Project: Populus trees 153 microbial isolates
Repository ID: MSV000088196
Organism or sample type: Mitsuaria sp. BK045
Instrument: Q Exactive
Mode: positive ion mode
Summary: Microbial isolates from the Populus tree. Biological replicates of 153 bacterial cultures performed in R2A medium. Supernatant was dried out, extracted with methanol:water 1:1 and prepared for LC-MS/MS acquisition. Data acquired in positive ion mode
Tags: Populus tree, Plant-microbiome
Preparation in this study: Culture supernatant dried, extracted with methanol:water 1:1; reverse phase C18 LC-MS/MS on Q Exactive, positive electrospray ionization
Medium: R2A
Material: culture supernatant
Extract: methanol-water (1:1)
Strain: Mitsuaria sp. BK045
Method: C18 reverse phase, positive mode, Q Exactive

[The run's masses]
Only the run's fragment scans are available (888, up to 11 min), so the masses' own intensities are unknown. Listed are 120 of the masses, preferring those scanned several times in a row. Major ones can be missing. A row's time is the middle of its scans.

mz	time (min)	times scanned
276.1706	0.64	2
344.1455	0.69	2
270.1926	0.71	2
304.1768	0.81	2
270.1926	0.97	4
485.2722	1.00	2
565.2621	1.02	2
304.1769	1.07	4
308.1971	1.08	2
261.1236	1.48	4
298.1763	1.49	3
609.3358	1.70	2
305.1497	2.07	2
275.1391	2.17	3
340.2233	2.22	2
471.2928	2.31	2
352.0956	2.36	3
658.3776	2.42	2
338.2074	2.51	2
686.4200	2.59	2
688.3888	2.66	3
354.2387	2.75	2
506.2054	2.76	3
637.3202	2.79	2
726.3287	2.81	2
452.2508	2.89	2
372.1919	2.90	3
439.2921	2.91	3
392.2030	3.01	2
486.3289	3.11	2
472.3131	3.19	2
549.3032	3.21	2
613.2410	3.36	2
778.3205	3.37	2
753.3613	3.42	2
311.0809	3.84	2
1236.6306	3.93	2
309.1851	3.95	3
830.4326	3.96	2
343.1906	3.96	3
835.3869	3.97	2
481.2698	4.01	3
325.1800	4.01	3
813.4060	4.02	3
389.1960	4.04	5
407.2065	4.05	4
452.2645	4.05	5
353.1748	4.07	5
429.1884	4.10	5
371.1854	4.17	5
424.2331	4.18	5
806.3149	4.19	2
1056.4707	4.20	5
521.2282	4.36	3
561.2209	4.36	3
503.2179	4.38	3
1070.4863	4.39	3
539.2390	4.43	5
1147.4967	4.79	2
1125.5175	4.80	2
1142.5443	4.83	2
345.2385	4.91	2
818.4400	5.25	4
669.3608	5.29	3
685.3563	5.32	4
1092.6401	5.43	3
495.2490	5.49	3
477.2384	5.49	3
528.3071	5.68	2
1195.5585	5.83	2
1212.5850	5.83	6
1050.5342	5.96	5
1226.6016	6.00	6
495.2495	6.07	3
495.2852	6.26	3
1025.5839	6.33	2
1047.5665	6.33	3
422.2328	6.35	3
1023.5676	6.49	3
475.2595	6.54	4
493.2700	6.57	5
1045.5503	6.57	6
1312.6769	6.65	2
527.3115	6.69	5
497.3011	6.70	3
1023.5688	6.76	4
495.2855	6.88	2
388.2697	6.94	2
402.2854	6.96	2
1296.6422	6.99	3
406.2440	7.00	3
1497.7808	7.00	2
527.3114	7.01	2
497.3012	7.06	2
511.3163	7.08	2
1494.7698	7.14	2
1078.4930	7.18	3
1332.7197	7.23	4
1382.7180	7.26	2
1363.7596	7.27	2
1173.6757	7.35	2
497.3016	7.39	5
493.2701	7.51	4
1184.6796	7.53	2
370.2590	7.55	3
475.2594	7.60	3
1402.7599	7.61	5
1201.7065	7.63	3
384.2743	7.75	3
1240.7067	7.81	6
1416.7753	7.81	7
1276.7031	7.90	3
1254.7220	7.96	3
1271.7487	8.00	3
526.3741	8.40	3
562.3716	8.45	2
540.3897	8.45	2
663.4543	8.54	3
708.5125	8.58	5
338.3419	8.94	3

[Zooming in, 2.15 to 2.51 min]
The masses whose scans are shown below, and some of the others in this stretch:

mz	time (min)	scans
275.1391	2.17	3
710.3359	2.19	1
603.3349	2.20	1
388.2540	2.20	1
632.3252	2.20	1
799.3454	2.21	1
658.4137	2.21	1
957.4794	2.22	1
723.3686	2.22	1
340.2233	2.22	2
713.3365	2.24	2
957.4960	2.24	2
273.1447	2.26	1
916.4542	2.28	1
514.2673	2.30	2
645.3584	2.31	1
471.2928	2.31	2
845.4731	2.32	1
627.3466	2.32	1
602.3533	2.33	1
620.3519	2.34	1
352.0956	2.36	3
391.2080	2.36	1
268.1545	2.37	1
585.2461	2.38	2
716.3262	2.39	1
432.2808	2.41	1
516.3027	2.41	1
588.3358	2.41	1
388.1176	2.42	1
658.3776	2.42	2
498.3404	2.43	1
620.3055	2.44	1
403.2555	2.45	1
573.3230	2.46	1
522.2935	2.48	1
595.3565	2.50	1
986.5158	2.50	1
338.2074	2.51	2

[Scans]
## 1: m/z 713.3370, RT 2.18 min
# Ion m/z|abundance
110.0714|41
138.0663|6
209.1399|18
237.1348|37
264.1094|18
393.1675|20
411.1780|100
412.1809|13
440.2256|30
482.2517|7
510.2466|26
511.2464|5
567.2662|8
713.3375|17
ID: C38H43F2N8O4+ fits the precursor's mass; [M+H]+ of C38H42F2N8O4. Structure not assigned.
Peak formulas, by exact mass: 110.0714 = C5H8N3+; 138.0663 = C6H8N3O+; 209.1399 = C10H17N4O+; 237.1348 = C11H17N4O2+; 713.3375 = C38H43F2N8O4+ (precursor)

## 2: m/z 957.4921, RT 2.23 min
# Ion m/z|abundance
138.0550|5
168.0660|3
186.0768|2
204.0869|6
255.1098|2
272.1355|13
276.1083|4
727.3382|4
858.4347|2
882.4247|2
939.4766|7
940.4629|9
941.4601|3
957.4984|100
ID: By mass alone: 168.0660 C8H10NO3+, 138.0550 C7H8NO2+.

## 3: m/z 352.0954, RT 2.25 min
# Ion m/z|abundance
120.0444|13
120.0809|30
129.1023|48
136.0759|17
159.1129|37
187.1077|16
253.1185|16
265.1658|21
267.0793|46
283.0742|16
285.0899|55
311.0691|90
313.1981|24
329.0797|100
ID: By mass alone: 136.0759 C8H10NO+, 129.1023 C6H13N2O+, 120.0809 C8H10N+. Often a marker: 136.0759 (tyrosine immonium), 120.0809 (phenylalanine immonium); isomers are possible.

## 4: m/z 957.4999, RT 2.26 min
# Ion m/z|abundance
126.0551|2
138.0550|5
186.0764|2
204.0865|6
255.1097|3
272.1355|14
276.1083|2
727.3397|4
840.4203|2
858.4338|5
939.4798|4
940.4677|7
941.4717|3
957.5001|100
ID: By mass alone: 138.0550 C7H8NO2+, 126.0551 C6H8NO2+.

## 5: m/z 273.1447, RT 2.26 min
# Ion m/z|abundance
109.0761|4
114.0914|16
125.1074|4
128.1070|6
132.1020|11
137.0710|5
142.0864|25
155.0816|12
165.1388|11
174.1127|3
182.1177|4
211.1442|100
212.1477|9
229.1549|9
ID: C12H21N2O5+; most likely C12H20N2O5 as [M+H]+. No structure assigned.
Peak formulas, by exact mass: 109.0761 = C6H9N2+; 114.0914 = C6H12NO+; 128.1070 = C7H14NO+; 132.1020 = C6H14NO2+; 137.0710 = C7H9N2O+; 142.0864 = C7H12NO2+; 155.0816 = C7H11N2O2+; 165.1388 = C10H17N2+; 182.1177 = C10H16NO2+; 211.1442 = C11H19N2O2+; 229.1549 = C11H21N2O3+

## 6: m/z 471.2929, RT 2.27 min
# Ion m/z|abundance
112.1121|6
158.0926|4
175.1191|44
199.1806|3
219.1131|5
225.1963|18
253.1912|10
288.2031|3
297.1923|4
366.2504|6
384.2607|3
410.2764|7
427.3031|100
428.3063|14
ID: Neutral losses: CO2 to 427.3031. By mass alone: 112.1121 C7H14N+.

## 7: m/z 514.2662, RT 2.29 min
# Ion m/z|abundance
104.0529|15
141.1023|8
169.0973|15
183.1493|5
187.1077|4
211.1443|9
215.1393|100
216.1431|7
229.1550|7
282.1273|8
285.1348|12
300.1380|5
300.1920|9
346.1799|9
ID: By mass alone: 169.0973 C8H13N2O2+, 141.1023 C7H13N2O+.

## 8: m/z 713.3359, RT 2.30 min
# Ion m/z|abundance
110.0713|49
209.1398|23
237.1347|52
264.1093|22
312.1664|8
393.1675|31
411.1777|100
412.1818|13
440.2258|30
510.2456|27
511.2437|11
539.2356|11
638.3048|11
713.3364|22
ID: Level 4: C38H42F2N8O4 | [M+H]+.
Peak formulas, by exact mass: 110.0713 = C5H8N3+; 209.1398 = C10H17N4O+; 237.1347 = C11H17N4O2+; 264.1093 = C11H14N5O3+; 312.1664 = C13H22N5O4+; 638.3048 = C36H38F2N7O2+; 713.3364 = C38H43F2N8O4+ (precursor)

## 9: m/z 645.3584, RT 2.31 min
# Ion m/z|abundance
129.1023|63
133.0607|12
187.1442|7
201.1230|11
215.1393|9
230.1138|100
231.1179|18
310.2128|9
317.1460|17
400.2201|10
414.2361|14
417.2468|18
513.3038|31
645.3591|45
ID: By mass alone: 129.1023 C6H13N2O+. Ranked ion formulas (unconfirmed): C30H50N6NaO8+ 0.31.

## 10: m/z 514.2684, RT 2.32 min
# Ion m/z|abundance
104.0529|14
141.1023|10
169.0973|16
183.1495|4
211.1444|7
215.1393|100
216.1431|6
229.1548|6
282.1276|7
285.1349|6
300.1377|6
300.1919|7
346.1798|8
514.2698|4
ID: By mass alone: 169.0973 C8H13N2O2+, 141.1023 C7H13N2O+.

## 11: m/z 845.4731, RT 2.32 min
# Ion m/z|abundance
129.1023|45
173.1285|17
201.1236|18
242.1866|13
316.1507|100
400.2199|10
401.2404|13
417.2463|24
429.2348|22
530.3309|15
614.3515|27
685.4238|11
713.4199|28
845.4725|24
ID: By mass alone: 173.1285 C8H17N2O2+, 129.1023 C6H13N2O+.

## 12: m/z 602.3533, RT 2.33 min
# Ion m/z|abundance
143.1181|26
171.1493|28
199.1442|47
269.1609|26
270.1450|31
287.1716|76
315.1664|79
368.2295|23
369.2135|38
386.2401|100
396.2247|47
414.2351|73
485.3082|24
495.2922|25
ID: By mass alone: 171.1493 C9H19N2O+, 143.1181 C7H15N2O+.

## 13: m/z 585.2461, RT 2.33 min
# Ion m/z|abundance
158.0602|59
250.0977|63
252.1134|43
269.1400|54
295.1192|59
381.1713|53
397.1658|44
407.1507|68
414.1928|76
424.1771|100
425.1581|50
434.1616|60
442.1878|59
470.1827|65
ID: C31H33N6O6+; most likely C31H32N6O6 as [M+H]+. No structure assigned.
Peak formulas, by exact mass: 158.0602 = C10H8NO+; 250.0977 = C15H12N3O+; 252.1134 = C15H14N3O+; 269.1400 = C15H17N4O+; 295.1192 = C16H15N4O2+; 425.1581 = C20H21N6O5+; 442.1878 = C25H24N5O3+; 470.1827 = C26H24N5O4+

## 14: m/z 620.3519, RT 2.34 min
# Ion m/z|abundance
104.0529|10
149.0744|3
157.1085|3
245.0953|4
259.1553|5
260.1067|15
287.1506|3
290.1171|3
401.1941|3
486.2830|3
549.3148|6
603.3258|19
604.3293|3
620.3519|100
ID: Neutral losses: NH3 to 603.3258. By mass alone: 157.1085 C6H13N4O+.

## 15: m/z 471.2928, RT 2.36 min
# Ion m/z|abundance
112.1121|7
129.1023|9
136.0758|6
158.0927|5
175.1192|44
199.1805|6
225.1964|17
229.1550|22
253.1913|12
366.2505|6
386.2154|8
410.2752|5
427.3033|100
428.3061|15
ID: Neutral losses: CO2 to 427.3033. By mass alone: 158.0927 C6H12N3O2+, 136.0758 C8H10NO+, 129.1023 C6H13N2O+, 112.1121 C7H14N+. Ranked ion formulas (unconfirmed): C21H39N6O6+ 0.16.

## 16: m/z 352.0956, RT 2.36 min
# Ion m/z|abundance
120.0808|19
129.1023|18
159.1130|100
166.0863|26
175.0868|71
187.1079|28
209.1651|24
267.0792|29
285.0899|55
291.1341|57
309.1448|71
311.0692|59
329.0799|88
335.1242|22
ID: By mass alone: 129.1023 C6H13N2O+, 120.0808 C8H10N+. Often a marker: 120.0808 (phenylalanine immonium); isomers are possible.

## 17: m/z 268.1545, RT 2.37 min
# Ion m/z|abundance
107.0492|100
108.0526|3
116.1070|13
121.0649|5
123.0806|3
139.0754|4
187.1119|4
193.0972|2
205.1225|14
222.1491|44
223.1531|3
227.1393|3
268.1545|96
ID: C14H22NO4+; most likely C14H21NO4 as [M+H]+. No structure assigned.
Peak formulas, by exact mass: 107.0492 = C7H7O+; 116.1070 = C6H14NO+; 121.0649 = C8H9O+; 205.1225 = C13H17O2+; 222.1491 = C13H20NO2+; 268.1545 = C14H22NO4+ (precursor)

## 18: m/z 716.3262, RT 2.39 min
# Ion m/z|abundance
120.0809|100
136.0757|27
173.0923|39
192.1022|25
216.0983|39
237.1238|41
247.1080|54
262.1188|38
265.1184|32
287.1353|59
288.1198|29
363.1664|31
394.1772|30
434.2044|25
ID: By mass alone: 173.0923 C7H13N2O3+, 136.0757 C8H10NO+, 120.0809 C8H10N+. Often a marker: 136.0757 (tyrosine immonium), 120.0809 (phenylalanine immonium); isomers are possible.

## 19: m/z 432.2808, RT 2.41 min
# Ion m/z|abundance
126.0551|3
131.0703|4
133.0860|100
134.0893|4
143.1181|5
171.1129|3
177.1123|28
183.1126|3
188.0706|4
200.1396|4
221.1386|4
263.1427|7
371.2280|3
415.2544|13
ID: Likely Nonaethylene glycol, OCCOCCOCCOCCOCCOCCOCCOCCOCCO (C18H38O10, [M+NH4]+).
Peak formulas, by exact mass: 133.0860 = C6H13O3+ (piece *CCOCCOCCO); 177.1123 = C8H17O4+ (piece *CCOCCOCCOCCO); 415.2544 = C18H39O10+
Candidates for C18H38O10 [M+NH4]+, with the chance of each: 88% Nonaethylene glycol, OCCOCCOCCOCCOCCOCCOCCOCCOCCO; 12% none of these

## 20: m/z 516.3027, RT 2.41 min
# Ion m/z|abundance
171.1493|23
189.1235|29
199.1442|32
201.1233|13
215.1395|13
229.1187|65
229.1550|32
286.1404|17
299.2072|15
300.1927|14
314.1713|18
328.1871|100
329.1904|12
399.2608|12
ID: C23H42N5O8+; most likely C23H41N5O8 as [M+H]+. No structure assigned.
Peak formulas, by exact mass: 171.1493 = C9H19N2O+; 189.1235 = C8H17N2O3+; 199.1442 = C10H19N2O2+; 201.1233 = C9H17N2O3+; 215.1395 = C10H19N2O3+; 229.1187 = C10H17N2O4+; 229.1550 = C11H21N2O3+; 286.1404 = C12H20N3O5+; 299.2072 = C14H27N4O3+; 300.1927 = C14H26N3O4+; 314.1713 = C14H24N3O5+; 328.1871 = C15H26N3O5+; 399.2608 = C19H35N4O5+

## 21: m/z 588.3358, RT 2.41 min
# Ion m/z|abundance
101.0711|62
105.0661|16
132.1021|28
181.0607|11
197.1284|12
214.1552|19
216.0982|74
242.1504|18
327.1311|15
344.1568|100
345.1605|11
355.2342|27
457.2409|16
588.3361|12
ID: C25H46N7O9+; most likely C25H45N7O9 as [M+H]+. No structure assigned.
Peak formulas, by exact mass: 101.0711 = C4H9N2O+; 105.0661 = C3H9N2O2+; 132.1021 = C6H14NO2+; 181.0607 = C8H9N2O3+; 197.1284 = C10H17N2O2+; 214.1552 = C10H20N3O2+; 216.0982 = C8H14N3O4+; 242.1504 = C11H20N3O3+; 327.1311 = C13H19N4O6+; 344.1568 = C13H22N5O6+; 457.2409 = C19H33N6O7+; 588.3361 = C25H46N7O9+ (precursor)

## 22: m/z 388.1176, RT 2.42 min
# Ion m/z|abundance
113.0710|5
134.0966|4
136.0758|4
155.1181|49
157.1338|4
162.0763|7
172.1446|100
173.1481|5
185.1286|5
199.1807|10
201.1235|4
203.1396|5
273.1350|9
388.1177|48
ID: By mass alone: 172.1446 C8H18N3O+, 162.0763 C6H12NO4+, 155.1181 C8H15N2O+.

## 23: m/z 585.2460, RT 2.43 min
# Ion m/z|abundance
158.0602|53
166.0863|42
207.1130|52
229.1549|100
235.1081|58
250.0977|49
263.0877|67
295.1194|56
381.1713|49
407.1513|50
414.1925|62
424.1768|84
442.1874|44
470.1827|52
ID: C31H33N6O6+; most likely C31H32N6O6 as [M+H]+. No structure assigned.
Peak formulas, by exact mass: 158.0602 = C10H8NO+; 166.0863 = C9H12NO2+; 207.1130 = C11H15N2O2+; 229.1549 = C11H21N2O3+; 235.1081 = C12H15N2O3+; 250.0977 = C15H12N3O+; 295.1194 = C16H15N4O2+; 407.1513 = C25H19N4O2+; 442.1874 = C25H24N5O3+; 470.1827 = C26H24N5O4+

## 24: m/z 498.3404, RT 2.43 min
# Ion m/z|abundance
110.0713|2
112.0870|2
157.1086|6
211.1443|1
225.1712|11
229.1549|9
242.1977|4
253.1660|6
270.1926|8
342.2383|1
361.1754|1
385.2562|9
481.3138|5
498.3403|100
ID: Neutral losses: NH3 to 481.3138. By mass alone: 157.1086 C6H13N4O+, 112.0870 C5H10N3+, 110.0713 C5H8N3+. Often a marker: 110.0713 (histidine immonium); isomers are possible. Ranked ion formulas (unconfirmed): C23H44N7O5+ 0.32.

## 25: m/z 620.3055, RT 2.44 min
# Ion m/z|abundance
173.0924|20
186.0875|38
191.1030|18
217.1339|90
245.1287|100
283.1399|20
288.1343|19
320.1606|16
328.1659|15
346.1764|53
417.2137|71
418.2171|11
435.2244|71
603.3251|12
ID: By mass alone: 173.0924 C7H13N2O3+.

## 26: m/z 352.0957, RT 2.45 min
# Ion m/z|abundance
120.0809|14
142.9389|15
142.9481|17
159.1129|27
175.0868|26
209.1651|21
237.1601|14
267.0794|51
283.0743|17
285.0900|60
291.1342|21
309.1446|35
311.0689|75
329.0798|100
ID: By mass alone: 120.0809 C8H10N+.

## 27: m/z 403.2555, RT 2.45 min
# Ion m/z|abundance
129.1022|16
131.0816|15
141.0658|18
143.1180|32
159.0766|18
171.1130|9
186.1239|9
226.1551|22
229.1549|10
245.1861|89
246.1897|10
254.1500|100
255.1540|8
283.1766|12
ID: C18H35N4O6+; most likely C18H34N4O6 as [M+H]+. No structure assigned.
Peak formulas, by exact mass: 129.1022 = C6H13N2O+; 131.0816 = C5H11N2O2+; 141.0658 = C6H9N2O2+; 143.1180 = C7H15N2O+; 159.0766 = C6H11N2O3+; 171.1130 = C8H15N2O2+; 186.1239 = C8H16N3O2+; 226.1551 = C11H20N3O2+; 229.1549 = C11H21N2O3+; 245.1861 = C12H25N2O3+; 254.1500 = C12H20N3O3+; 283.1766 = C13H23N4O3+

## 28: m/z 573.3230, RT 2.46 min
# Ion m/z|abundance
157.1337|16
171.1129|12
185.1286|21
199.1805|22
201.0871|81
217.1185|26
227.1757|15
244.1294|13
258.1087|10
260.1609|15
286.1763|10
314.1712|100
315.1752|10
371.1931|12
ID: Tentatively O=C1CCC(=O)N(O)CCCCCNC(=O)CCC(=O)N(O)CCCCNC(=O)CCC(=O)N(O)CCCCN1 or a related isomer (C25H44N6O9, [M+H]+). Class: Macrolactams. This scan alone may not settle the call.
Peak formulas, by exact mass: 157.1337 = C8H17N2O+; 171.1129 = C8H15N2O2+; 185.1286 = C9H17N2O2+; 199.1805 = C11H23N2O+; 201.0871 = C8H13N2O4+; 217.1185 = C9H17N2O4+; 227.1757 = C12H23N2O2+; 244.1294 = C10H18N3O4+; 258.1087 = C10H16N3O5+; 260.1609 = C11H22N3O4+; 286.1763 = C13H24N3O4+; 314.1712 = C14H24N3O5+; 371.1931 = C16H27N4O6+
Candidates for C25H44N6O9 [M+H]+, with the chance of each: 46% O=C1CCC(=O)N(O)CCCCCNC(=O)CCC(=O)N(O)CCCCNC(=O)CCC(=O)N(O)CCCCN1; 54% none of these

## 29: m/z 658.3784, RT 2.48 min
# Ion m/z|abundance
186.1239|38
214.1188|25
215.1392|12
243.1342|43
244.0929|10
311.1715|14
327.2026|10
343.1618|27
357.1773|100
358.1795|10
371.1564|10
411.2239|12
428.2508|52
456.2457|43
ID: Ion formula probably C29H52N7O10+.
Peak formulas, by exact mass: 186.1239 = C8H16N3O2+; 214.1188 = C9H16N3O3+; 215.1392 = C10H19N2O3+; 243.1342 = C11H19N2O4+; 244.0929 = C9H14N3O5+; 343.1618 = C14H23N4O6+; 371.1564 = C15H23N4O7+; 456.2457 = C20H34N5O7+

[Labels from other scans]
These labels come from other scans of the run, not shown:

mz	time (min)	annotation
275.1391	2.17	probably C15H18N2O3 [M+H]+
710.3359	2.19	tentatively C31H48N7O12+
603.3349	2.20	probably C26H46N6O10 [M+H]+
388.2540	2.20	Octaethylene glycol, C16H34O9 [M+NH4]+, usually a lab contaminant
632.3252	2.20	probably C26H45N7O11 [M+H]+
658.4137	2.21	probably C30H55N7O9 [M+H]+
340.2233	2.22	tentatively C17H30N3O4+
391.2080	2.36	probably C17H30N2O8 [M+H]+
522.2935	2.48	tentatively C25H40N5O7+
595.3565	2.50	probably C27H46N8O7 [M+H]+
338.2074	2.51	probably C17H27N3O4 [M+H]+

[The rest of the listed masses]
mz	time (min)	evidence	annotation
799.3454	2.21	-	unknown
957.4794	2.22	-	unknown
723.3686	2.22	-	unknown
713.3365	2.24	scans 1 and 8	probably C38H42F2N8O4 [M+H]+
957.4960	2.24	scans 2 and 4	unknown
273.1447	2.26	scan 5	probably C12H20N2O5 [M+H]+
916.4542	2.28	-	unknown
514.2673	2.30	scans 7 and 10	unknown
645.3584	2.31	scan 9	unknown
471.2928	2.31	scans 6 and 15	unknown
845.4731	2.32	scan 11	unknown
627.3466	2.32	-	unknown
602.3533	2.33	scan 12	unknown
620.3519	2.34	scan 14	unknown
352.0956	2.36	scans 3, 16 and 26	unknown
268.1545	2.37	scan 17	probably C14H21NO4 [M+H]+
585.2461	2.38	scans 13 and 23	probably C31H32N6O6 [M+H]+
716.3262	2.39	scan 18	unknown
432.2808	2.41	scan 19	likely Nonaethylene glycol, C18H38O10 [M+NH4]+, usually a lab contaminant
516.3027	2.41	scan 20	probably C23H41N5O8 [M+H]+
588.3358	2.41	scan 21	probably C25H45N7O9 [M+H]+
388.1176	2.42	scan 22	unknown
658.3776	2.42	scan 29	tentatively C29H52N7O10+
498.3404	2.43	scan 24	unknown
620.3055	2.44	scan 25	unknown
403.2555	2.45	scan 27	probably C18H34N4O6 [M+H]+
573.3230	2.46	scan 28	tentatively O=C1CCC(=O)N(O)CCCCCNC(=O)CCC(=O)N(O)CCCCNC(=O)CCC(=O)N(O)CCCCN1 or an isomer, C25H44N6O9 [M+H]+
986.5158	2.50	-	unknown